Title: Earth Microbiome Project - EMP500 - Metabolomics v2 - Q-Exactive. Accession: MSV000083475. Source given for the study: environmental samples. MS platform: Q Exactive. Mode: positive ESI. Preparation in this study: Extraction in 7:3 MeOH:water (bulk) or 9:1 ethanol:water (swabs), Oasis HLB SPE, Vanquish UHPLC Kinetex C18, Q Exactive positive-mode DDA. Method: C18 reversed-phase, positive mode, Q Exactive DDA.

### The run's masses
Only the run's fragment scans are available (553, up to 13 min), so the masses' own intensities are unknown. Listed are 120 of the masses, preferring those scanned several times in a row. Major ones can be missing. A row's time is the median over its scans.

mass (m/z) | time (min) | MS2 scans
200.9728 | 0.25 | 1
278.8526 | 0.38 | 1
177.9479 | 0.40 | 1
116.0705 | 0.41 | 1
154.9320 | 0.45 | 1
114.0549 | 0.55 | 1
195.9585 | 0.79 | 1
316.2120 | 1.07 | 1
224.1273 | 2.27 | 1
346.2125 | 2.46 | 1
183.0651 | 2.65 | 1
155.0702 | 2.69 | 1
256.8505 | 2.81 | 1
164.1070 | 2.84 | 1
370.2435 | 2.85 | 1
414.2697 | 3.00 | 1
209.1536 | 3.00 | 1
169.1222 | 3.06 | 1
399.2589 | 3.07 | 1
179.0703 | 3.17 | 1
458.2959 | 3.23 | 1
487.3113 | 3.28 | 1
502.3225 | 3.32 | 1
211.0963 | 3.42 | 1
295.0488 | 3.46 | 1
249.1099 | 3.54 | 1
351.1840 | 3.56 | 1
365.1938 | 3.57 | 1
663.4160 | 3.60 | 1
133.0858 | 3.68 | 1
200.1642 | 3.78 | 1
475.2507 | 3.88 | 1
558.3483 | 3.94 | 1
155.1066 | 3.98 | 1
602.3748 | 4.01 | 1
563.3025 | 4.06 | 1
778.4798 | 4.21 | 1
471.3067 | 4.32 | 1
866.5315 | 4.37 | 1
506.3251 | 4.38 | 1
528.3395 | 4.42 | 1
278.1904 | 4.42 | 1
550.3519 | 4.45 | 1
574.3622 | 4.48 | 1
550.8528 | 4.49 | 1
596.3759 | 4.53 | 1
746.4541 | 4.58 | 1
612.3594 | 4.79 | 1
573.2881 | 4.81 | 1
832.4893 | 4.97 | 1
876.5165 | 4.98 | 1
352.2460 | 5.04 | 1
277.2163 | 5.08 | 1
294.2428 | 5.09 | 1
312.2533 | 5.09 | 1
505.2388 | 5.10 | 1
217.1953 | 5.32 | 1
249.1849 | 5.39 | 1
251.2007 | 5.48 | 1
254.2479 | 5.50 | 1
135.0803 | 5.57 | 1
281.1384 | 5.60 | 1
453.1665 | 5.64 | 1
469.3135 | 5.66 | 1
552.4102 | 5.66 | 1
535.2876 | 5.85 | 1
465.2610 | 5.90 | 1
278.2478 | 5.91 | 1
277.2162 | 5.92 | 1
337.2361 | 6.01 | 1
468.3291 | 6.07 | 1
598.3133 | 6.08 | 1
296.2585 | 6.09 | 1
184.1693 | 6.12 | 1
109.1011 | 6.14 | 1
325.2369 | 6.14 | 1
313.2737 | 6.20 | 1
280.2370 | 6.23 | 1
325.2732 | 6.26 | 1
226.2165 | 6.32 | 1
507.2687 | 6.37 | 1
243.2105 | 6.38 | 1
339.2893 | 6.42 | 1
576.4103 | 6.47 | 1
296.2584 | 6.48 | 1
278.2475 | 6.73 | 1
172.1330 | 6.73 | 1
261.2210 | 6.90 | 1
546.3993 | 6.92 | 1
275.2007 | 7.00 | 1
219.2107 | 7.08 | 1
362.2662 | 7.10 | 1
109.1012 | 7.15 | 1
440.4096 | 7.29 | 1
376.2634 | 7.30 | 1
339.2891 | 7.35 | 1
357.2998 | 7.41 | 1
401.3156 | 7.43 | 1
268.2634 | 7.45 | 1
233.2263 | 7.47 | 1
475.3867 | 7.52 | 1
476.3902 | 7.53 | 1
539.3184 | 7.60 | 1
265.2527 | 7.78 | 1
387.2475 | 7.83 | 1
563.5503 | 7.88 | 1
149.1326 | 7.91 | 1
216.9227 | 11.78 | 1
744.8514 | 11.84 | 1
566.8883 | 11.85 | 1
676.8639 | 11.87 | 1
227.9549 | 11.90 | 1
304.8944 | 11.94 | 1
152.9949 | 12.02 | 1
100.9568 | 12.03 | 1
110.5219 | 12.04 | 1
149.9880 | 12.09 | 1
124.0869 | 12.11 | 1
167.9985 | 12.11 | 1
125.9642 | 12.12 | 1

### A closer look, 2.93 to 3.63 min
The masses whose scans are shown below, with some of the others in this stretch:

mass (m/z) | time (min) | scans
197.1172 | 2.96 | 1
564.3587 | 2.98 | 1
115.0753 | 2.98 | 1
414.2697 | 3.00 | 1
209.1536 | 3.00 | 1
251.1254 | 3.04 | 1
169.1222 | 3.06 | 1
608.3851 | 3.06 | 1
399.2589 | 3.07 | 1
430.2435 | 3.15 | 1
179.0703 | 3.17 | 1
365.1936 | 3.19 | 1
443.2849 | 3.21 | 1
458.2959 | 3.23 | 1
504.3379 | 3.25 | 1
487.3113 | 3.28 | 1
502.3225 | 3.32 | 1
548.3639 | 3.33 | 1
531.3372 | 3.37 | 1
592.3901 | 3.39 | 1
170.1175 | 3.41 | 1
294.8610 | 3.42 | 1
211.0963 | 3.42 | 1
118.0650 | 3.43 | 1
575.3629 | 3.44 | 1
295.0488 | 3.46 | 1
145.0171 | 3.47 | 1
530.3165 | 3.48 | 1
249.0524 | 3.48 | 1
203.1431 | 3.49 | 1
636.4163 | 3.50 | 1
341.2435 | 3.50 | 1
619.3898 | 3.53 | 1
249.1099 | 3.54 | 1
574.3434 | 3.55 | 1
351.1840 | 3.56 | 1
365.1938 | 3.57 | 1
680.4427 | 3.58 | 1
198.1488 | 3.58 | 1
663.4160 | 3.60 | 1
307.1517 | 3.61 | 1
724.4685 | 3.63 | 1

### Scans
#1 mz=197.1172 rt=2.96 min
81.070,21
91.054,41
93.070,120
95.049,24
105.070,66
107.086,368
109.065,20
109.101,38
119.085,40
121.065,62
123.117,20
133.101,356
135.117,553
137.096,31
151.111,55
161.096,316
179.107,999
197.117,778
[M+H]+ of Loliolide (C11H16O3); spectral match. CC1(C)CC(O)CC2(C)OC(=O)C=C12.
Assigned peaks:
  81.070: C6H9+
  91.054: C7H7+
  93.070: C7H9+
  95.049: C6H7O+
  105.070: C8H9+ (loss of C3H8O3)
  107.086: C8H11+ (loss of C3H6O3)
  109.065: C7H9O+ (loss of C4H8O2)
  109.101: C8H13+ (loss of C3H4O3)
  119.085: C9H11+ (loss of C2H6O3)
  121.065: C8H9O+ (loss of C3H8O2)
  123.117: C9H15+ (loss of C2H2O3)
  133.101: C10H13+ (loss of CH2O2 + H2O)
  135.117: C10H15+ (loss of CH2O3)
  137.096: C9H13O+ (loss of C2H4O2)
  151.111: C10H15O+ (loss of CH2O2)
  161.096: C11H13O+ (loss of 2 H2O)
  179.107: C11H15O2+ (loss of H2O)
  197.117: C11H17O3+ (precursor)

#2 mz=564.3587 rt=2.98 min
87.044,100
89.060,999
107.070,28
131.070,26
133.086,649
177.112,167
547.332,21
[M+NH4]+ of C24H50O13. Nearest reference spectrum dodecaethylene glycol, OCCOCCOCCOCCOCCOCCOCCOCCOCCOCCOCCOCCO; the fit is partial, so an isomer is as likely.
Assigned peaks:
  87.044: C4H7O2+
  89.060: C4H9O2+
  131.070: C6H11O3+
  133.086: C6H13O3+
  177.112: C8H17O4+
  547.332: C24H51O13+ (loss of NH3)

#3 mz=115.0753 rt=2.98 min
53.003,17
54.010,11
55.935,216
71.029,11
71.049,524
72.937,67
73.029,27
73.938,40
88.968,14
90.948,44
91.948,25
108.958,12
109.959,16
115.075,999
Composition C6H11O2+; not identified further.
Assigned peaks:
  71.049: C4H7O+ (loss of C2H4O)
  73.029: C3H5O2+ (loss of C3H6)
  115.075: C6H11O2+ (precursor)
Ranked candidates for C6H12O3 [M+H-H2O]+:
  2-hydroxyethyl butanoate, CCCC(=O)OCCO 17%
  2-hydroxyethyl 2-methylpropanoate, CC(C)C(=O)OCCO 4%
  none of these 79%

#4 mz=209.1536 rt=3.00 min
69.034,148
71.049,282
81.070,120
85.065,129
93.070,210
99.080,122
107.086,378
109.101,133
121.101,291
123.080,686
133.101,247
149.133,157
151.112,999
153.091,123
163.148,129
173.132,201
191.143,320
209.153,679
Composition C13H21O2+; not identified further.
Assigned peaks:
  69.034: C4H5O+
  71.049: C4H7O+
  81.070: C6H9+
  85.065: C5H9O+
  93.070: C7H9+
  99.080: C6H11O+
  107.086: C8H11+
  109.101: C8H13+
  121.101: C9H13+ (loss of C4H8O2)
  123.080: C8H11O+ (loss of C5H10O)
  133.101: C10H13+ (loss of C3H8O2)
  149.133: C11H17+ (loss of C2H4O2)
  151.112: C10H15O+ (loss of C3H6O)
  153.091: C9H13O2+ (loss of C4H8)
  163.148: C12H19+ (loss of CH2O2)
  173.132: C13H17+ (loss of 2 H2O)
  191.143: C13H19O+ (loss of H2O)
  209.153: C13H21O2+ (precursor)
Ranked candidates for C13H20O2 [M+H]+:
  CC(=O)C=CC12OC1(C)CCCC2(C)C 11%
  3,3,5-trimethyl-4-[(E)-3-oxobut-1-enyl]cyclohexan-1-one, CC(=O)C=CC1C(C)CC(=O)CC1(C)C 3%
  none of these 86%

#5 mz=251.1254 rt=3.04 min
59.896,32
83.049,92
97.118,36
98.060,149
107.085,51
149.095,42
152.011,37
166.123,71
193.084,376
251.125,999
Tentative composition C12H20NaO4+.
Assigned peaks:
  83.049: C5H7O+
  107.085: C8H11+
  149.095: C10H13O+
  193.084: C9H14NaO3+ (loss of C3H6O)
  251.125: C12H20NaO4+ (precursor)

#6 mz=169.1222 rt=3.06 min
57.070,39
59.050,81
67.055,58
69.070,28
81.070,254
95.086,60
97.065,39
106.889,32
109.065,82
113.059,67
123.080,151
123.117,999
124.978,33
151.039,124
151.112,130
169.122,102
Ion C10H17O2+, likely [M+H]+ of C10H16O2; structure open.
Assigned peaks:
  59.050: C3H7O+
  67.055: C5H7+
  81.070: C6H9+ (loss of C4H8O2)
  95.086: C7H11+ (loss of C3H6O2)
  109.065: C7H9O+ (loss of C3H8O)
  113.059: C6H9O2+ (loss of C4H8)
  123.080: C8H11O+ (loss of C2H6O)
  123.117: C9H15+ (loss of CH2O2)
  151.112: C10H15O+ (loss of H2O)
  169.122: C10H17O2+ (precursor)
Ranked candidates for C10H16O2 [M+H]+:
  Chrysanthemic acid, CC(C)=CC1C(C(=O)O)C1(C)C 5%
  CC1COC(=O)C2C(C)CCC12 5%
  none of these 90%

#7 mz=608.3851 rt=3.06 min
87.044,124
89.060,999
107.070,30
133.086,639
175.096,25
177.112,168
C26H54O14, seen as [M+NH4]+; assigned to HO-PEG13-OH, OCCOCCOCCOCCOCCOCCOCCOCCOCCOCCOCCOCCOCCO.
Assigned peaks:
  87.044: C4H7O2+
  89.060: C4H9O2+ from *CCOCCO
  133.086: C6H13O3+ from *CCOCCOCCO
  177.112: C8H17O4+ from *CCOCCOCCOCCO
Ranked candidates for C26H54O14 [M+NH4]+:
  HO-PEG13-OH, OCCOCCOCCOCCOCCOCCOCCOCCOCCOCCOCCOCCOCCO 97%
  none of these 3%

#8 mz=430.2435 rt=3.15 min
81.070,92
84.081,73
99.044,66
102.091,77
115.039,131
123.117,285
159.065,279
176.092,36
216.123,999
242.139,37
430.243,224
Composition C21H36NO8+; not identified further. Class: Carboxylic acids and derivatives.
Assigned peaks:
  81.070: C6H9+
  84.081: C5H10N+
  99.044: C5H7O2+
  102.091: C5H12NO+
  115.039: C5H7O3+
  123.117: C9H15+
  159.065: C7H11O4+
  216.123: C10H18NO4+
  430.243: C21H36NO8+ (precursor)

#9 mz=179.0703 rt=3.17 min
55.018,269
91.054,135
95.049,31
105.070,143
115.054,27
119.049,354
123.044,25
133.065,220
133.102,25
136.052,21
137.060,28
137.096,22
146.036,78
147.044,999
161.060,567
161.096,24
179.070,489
[M+H]+, C10H10O3, COc1cc(C=CC=O)ccc1O, Coniferyl aldehyde [level 2].
Assigned peaks:
  55.018: C3H3O+
  91.054: C7H7+ benzyl/tropylium
  95.049: C6H7O+ (loss of C4H4O2)
  105.070: C8H9+ (loss of C2H2O3)
  115.054: C9H7+ (loss of CH2O2 + H2O)
  119.049: C8H7O+ (loss of C2H4O2)
  123.044: C7H7O2+ from *c1ccc(O)c(OC)c1
  133.065: C9H9O+ (loss of CH2O2)
  137.060: C8H9O2+ (loss of C2H2O)
  147.044: C9H7O2+ coumaroyl acylium
  161.060: C10H9O2+ (loss of H2O)
  179.070: C10H11O3+ (precursor)

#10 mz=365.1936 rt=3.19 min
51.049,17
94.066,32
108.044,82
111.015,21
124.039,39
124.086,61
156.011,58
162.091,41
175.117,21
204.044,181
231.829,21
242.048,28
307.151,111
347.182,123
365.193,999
Composition C18H30NaO6+; not identified further. This scan alone may not settle the call.

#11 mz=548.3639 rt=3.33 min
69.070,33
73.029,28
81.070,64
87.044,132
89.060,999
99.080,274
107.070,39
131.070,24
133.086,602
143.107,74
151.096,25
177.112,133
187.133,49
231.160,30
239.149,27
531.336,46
Ion C24H54NO12+, likely [M+NH4]+ of C24H50O12; structure open.
Assigned peaks:
  81.070: C6H9+
  87.044: C4H7O2+
  89.060: C4H9O2+
  99.080: C6H11O+
  133.086: C6H13O3+
  143.107: C8H15O2+
  177.112: C8H17O4+
  187.133: C10H19O3+
  531.336: C24H51O12+ (loss of NH3)

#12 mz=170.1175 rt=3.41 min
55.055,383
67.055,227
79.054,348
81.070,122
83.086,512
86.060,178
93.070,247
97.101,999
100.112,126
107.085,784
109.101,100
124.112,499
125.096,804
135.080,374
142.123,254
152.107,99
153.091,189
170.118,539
Composition C9H16NO2+; not identified further.
Assigned peaks:
  55.055: C4H7+
  67.055: C5H7+
  79.054: C6H7+ (loss of C3H9NO2)
  81.070: C6H9+ (loss of C3H7NO2)
  83.086: C6H11+ (loss of C3H5NO2)
  86.060: C4H8NO+ (loss of C5H8O)
  93.070: C7H9+ (loss of C2H7NO2)
  97.101: C7H13+ (loss of C2H3NO2)
  100.112: C6H14N+ (loss of C3H2O2)
  107.085: C8H11+ (loss of CH5NO2)
  109.101: C8H13+ (loss of CH3NO2)
  124.112: C8H14N+ (loss of CH2O2)
  125.096: C8H13O+ (loss of CH3NO)
  135.080: C9H11O+ (loss of H2O + NH3)
  142.123: C8H16NO+ (loss of CO)
  152.107: C9H14NO+ (loss of H2O)
  153.091: C9H13O2+ (loss of NH3)
  170.118: C9H16NO2+ (precursor)
Ranked candidates for C9H17NO3 [M+H-H2O]+:
  9-amino-9-oxononanoic acid, NC(=O)CCCCCCCC(=O)O 10%
  none of these 90%

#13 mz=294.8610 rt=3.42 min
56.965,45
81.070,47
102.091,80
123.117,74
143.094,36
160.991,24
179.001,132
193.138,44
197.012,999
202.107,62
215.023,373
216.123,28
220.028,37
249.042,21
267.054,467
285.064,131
No confident formula. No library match.

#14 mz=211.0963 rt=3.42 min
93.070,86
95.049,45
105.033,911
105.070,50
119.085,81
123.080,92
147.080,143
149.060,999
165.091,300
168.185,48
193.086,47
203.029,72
[M+H]+ of C11H14O4; best candidate, uncertain: 2-(2-Hydroxyethoxy)ethyl benzoate, O=C(OCCOCCO)c1ccccc1.
Assigned peaks:
  93.070: C7H9+
  95.049: C6H7O+
  105.033: C7H5O+
  105.070: C8H9+
  119.085: C9H11+ (loss of C2H4O4)
  123.080: C8H11O+ (loss of C3H4O3)
  147.080: C10H11O+ (loss of CH2O2 + H2O)
  149.060: C9H9O2+ (loss of C2H6O2)
  165.091: C10H13O2+ (loss of CH2O2)
  193.086: C11H13O3+ (loss of H2O)
Ranked candidates for C11H14O4 [M+H]+:
  2-(2-Hydroxyethoxy)ethyl benzoate, O=C(OCCOCCO)c1ccccc1 52%
  none of these 48%

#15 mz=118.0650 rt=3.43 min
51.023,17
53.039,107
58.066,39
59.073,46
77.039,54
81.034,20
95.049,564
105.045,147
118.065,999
Tentative composition C8H8N+.

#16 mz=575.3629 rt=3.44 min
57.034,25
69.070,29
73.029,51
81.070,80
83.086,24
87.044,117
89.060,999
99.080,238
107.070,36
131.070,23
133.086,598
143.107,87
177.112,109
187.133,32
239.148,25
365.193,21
Tentative composition C26H55O13+.
Assigned peaks:
  73.029: C3H5O2+
  81.070: C6H9+
  87.044: C4H7O2+
  89.060: C4H9O2+
  99.080: C6H11O+
  133.086: C6H13O3+
  143.107: C8H15O2+
  177.112: C8H17O4+

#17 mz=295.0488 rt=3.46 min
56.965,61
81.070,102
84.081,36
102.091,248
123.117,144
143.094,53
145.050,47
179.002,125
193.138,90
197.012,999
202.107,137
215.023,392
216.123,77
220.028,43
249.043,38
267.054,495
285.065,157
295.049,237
Likely metal adduct ion. This scan alone may not settle the call.

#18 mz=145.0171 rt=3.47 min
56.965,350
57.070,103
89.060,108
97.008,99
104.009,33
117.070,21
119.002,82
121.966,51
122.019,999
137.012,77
No confident formula. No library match.

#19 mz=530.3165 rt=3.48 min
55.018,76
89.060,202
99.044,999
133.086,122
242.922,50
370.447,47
[M+NH4]+ of C23H44O12; best candidate, uncertain: C=CC(=O)OCCOCCOCCOCCOCCOCCOCCOCCOCCOCCO.
Assigned peaks:
  55.018: C3H3O+
  89.060: C4H9O2+
  99.044: C5H7O2+
  133.086: C6H13O3+
Ranked candidates for C23H44O12 [M+NH4]+:
  C=CC(=O)OCCOCCOCCOCCOCCOCCOCCOCCOCCOCCO 64%
  none of these 36%

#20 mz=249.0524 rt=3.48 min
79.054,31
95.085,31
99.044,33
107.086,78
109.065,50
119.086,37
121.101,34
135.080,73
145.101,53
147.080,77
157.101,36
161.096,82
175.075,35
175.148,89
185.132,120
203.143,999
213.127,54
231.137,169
Appears at about the same time as scan 14, and together they fit one molecule, C11H14O4, as [M+H]+ there and [M+K]+ here. That would make the ion C11H14KO4+.

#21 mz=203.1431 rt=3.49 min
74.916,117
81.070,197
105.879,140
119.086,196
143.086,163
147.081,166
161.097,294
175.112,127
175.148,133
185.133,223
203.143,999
Composition C14H19O+; not identified further.
Assigned peaks:
  81.070: C6H9+
  119.086: C9H11+ (loss of C5H8O)
  143.086: C11H11+ (loss of C3H8O)
  147.081: C10H11O+ (loss of C4H8)
  161.097: C11H13O+ (loss of C3H6)
  175.112: C12H15O+ (loss of C2H4)
  175.148: C13H19+ (loss of CO)
  185.133: C14H17+ (loss of H2O)
  203.143: C14H19O+ (precursor)

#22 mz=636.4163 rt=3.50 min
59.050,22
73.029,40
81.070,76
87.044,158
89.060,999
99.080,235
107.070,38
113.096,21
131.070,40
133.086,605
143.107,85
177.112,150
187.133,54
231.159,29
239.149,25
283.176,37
Ion C28H62NO14+, likely [M+NH4]+ of C28H58O14; structure open.
Assigned peaks:
  73.029: C3H5O2+
  81.070: C6H9+
  87.044: C4H7O2+
  89.060: C4H9O2+
  99.080: C6H11O+
  131.070: C6H11O3+
  133.086: C6H13O3+
  143.107: C8H15O2+
  177.112: C8H17O4+
  187.133: C10H19O3+

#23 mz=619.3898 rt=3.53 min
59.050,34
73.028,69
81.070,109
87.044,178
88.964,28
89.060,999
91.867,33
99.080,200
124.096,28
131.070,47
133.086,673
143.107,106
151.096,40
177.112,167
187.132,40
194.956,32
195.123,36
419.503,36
Comes out with scan 22, and the two masses fit one molecule, C28H58O14, as [M+NH4]+ there and [M+H]+ here. That would make the ion C28H59O14+.
Assigned peaks:
  73.028: C3H5O2+
  81.070: C6H9+
  87.044: C4H7O2+
  89.060: C4H9O2+
  99.080: C6H11O+
  131.070: C6H11O3+
  133.086: C6H13O3+
  143.107: C8H15O2+
  151.096: C6H15O4+
  177.112: C8H17O4+

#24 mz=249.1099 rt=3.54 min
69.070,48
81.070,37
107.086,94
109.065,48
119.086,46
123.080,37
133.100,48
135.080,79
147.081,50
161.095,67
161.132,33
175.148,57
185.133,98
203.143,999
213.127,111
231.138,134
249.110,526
Low-mass fragments fit 135.080 C9H11O+, 107.086 C8H11+. No confident formula. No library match.

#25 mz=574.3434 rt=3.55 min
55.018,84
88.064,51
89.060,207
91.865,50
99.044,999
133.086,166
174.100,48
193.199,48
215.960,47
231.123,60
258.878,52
[M+NH4]+ of C25H48O13, probably C=CC(=O)OCCOCCOCCOCCOCCOCCOCCOCCOCCOCCOCCO.
Assigned peaks:
  55.018: C3H3O+
  89.060: C4H9O2+
  99.044: C5H7O2+ from *CCOC(=O)C=C
  133.086: C6H13O3+
  231.123: C11H19O5+ from *CCOCCOCCOCCOC(=O)C=C
Ranked candidates for C25H48O13 [M+NH4]+:
  C=CC(=O)OCCOCCOCCOCCOCCOCCOCCOCCOCCOCCOCCO 72%
  none of these 28%

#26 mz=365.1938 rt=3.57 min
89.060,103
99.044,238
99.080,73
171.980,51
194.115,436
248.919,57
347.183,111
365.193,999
Tentative composition C18H30NaO6+. This scan alone may not settle the call.
Assigned peaks:
  89.060: C4H9O2+
  99.044: C5H7O2+
  99.080: C6H11O+
  347.183: C18H28NaO5+ (loss of H2O)
  365.193: C18H30NaO6+ (precursor)
Ranked candidates for C18H30O6 [M+Na]+:
  2,3-Dinor-6-keto-prostaglandin F1 a, CCCCCC(O)C=CC1C(O)CC(O)C1CC(=O)CCC(=O)O 16%
  none of these 84%

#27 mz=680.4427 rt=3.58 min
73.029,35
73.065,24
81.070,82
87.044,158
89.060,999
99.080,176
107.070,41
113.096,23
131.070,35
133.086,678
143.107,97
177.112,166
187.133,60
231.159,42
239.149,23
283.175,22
Tentatively OCCOCCOCCOCCOCCOCCOCCCCOCCOCCOCCOCCOCCOCCOCCO or a related isomer (C30H62O15, [M+NH4]+).
Assigned peaks:
  81.070: C6H9+
  87.044: C4H7O2+
  89.060: C4H9O2+
  99.080: C6H11O+
  107.070: C4H11O3+
  133.086: C6H13O3+
  143.107: C8H15O2+
  177.112: C8H17O4+
  187.133: C10H19O3+
  231.159: C12H23O4+

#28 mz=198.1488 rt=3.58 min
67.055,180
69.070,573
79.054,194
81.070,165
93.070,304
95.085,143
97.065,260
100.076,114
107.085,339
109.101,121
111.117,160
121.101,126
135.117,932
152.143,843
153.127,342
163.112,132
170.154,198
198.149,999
Composition C11H20NO2+; not identified further.
Assigned peaks:
  67.055: C5H7+
  69.070: C5H9+
  79.054: C6H7+
  81.070: C6H9+
  93.070: C7H9+
  95.085: C7H11+
  97.065: C6H9O+
  100.076: C5H10NO+ (loss of C6H10O)
  107.085: C8H11+ (loss of C3H9NO2)
  109.101: C8H13+ (loss of C3H7NO2)
  111.117: C8H15+ (loss of C3H5NO2)
  121.101: C9H13+ (loss of C2H7NO2)
  135.117: C10H15+ (loss of CH5NO2)
  152.143: C10H18N+ (loss of CH2O2)
  153.127: C10H17O+ (loss of CH3NO)
  163.112: C11H15O+ (loss of H2O + NH3)
  170.154: C10H20NO+ (loss of CO)
  198.149: C11H20NO2+ (precursor)

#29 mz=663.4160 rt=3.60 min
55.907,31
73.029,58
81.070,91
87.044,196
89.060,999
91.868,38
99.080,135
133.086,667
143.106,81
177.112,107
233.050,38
Elutes with scan 27, and the two masses fit one molecule, C30H62O15, as [M+NH4]+ there and [M+H]+ here. The ion is then C30H63O15+.
Assigned peaks:
  73.029: C3H5O2+
  81.070: C6H9+
  87.044: C4H7O2+
  89.060: C4H9O2+
  99.080: C6H11O+
  133.086: C6H13O3+
  143.106: C8H15O2+
  177.112: C8H17O4+

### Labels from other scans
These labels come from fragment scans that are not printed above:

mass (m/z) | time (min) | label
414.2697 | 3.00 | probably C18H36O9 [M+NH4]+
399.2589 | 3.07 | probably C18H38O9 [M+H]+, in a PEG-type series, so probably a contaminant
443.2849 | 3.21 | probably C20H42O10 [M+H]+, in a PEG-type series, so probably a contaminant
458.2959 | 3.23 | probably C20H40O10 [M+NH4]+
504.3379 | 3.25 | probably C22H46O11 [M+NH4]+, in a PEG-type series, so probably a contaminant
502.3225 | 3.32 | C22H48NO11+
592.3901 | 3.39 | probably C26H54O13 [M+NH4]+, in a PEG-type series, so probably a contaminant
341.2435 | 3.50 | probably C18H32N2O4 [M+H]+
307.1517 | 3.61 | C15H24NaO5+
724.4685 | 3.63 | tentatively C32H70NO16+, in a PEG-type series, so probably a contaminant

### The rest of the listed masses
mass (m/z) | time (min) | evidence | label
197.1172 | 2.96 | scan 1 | putatively Loliolide, C11H16O3 [M+H]+
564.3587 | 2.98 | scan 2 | tentatively dodecaethylene glycol or an isomer, C24H50O13 [M+NH4]+, usually a lab contaminant
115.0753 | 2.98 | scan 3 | C6H11O2+
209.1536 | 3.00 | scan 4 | C13H21O2+
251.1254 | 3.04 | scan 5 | tentatively C12H20NaO4+
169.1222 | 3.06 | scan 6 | probably C10H16O2 [M+H]+
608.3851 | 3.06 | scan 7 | HO-PEG13-OH, C26H54O14 [M+NH4]+, usually a lab contaminant
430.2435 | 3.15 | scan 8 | C21H36NO8+
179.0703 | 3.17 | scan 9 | putatively Coniferyl aldehyde, C10H10O3 [M+H]+
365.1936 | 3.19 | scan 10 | probably C18H30NaO6+
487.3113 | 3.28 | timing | probably [M+H]+ of the molecule that gives 504.3379 (C22H46O11), in a PEG-type series, so probably a contaminant
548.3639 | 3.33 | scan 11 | probably C24H50O12 [M+NH4]+, in a PEG-type series, so probably a contaminant
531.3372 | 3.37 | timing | probably [M+H]+ of the molecule that gives 548.3639 (C24H50O12), in a PEG-type series, so probably a contaminant
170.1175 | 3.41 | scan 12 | C9H16NO2+
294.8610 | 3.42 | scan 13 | unknown
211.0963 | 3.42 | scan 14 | tentatively 2-(2-Hydroxyethoxy)ethyl benzoate, C11H14O4 [M+H]+, usually a lab contaminant
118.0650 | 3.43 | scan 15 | tentatively C8H8N+
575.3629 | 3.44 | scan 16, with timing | probably [M+H]+ of the molecule that gives 592.3901 (C26H54O13), in a PEG-type series, so probably a contaminant
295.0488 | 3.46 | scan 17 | probably a metal adduct ion
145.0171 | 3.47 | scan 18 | unknown
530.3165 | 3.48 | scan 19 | tentatively C=CC(=O)OCCOCCOCCOCCOCCOCCOCCOCCOCCOCCO, C23H44O12 [M+NH4]+, usually a lab contaminant
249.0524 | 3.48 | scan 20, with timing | probably [M+K]+ of the molecule that gives 211.0963 (tentatively 2-(2-Hydroxyethoxy)ethyl benzoate), usually a lab contaminant
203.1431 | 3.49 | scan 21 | C14H19O+
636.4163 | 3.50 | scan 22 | probably C28H58O14 [M+NH4]+, in a PEG-type series, so probably a contaminant
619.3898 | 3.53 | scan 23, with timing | probably [M+H]+ of the molecule that gives 636.4163 (C28H58O14), in a PEG-type series, so probably a contaminant
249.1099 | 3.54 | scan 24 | unknown
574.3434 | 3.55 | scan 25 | likely C=CC(=O)OCCOCCOCCOCCOCCOCCOCCOCCOCCOCCOCCO, C25H48O13 [M+NH4]+, usually a lab contaminant
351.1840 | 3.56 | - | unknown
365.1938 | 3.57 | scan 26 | tentatively C18H30NaO6+
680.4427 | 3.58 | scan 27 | tentatively OCCOCCOCCOCCOCCOCCOCCCCOCCOCCOCCOCCOCCOCCOCCO or an isomer, C30H62O15 [M+NH4]+, usually a lab contaminant
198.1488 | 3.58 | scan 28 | C11H20NO2+
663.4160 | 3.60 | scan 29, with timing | probably [M+H]+ of the molecule that gives 680.4427 (C30H62O15), usually a lab contaminant

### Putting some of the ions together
- At 3.25 min, 2 masses probably come from one molecule, C22H46O11, in a PEG-type series, so probably a contaminant: 504.3379 [M+NH4]+ and 487.3113 [M+H]+.
- At 3.33 min, 2 masses probably come from one molecule, C24H50O12, in a PEG-type series, so probably a contaminant: 548.3639 [M+NH4]+ and 531.3372 [M+H]+.
- At 3.39 min, 2 masses probably come from one molecule, C26H54O13, in a PEG-type series, so probably a contaminant: 592.3901 [M+NH4]+ and 575.3629 [M+H]+.
- At 3.42 min, 2 masses probably come from one molecule, tentatively 2-(2-Hydroxyethoxy)ethyl benzoate (C11H14O4), usually a lab contaminant: 211.0963 [M+H]+ and 249.0524 [M+K]+.
- At 3.50 min, 2 masses probably come from one molecule, C28H58O14, in a PEG-type series, so probably a contaminant: 636.4163 [M+NH4]+ and 619.3898 [M+H]+.
- At 3.58 min, 2 masses probably come from one molecule, tentatively OCCOCCOCCOCCOCCOCCOCCCCOCCOCCOCCOCCOCCOCCOCCO or an isomer (C30H62O15), usually a lab contaminant: 680.4427 [M+NH4]+ and 663.4160 [M+H]+.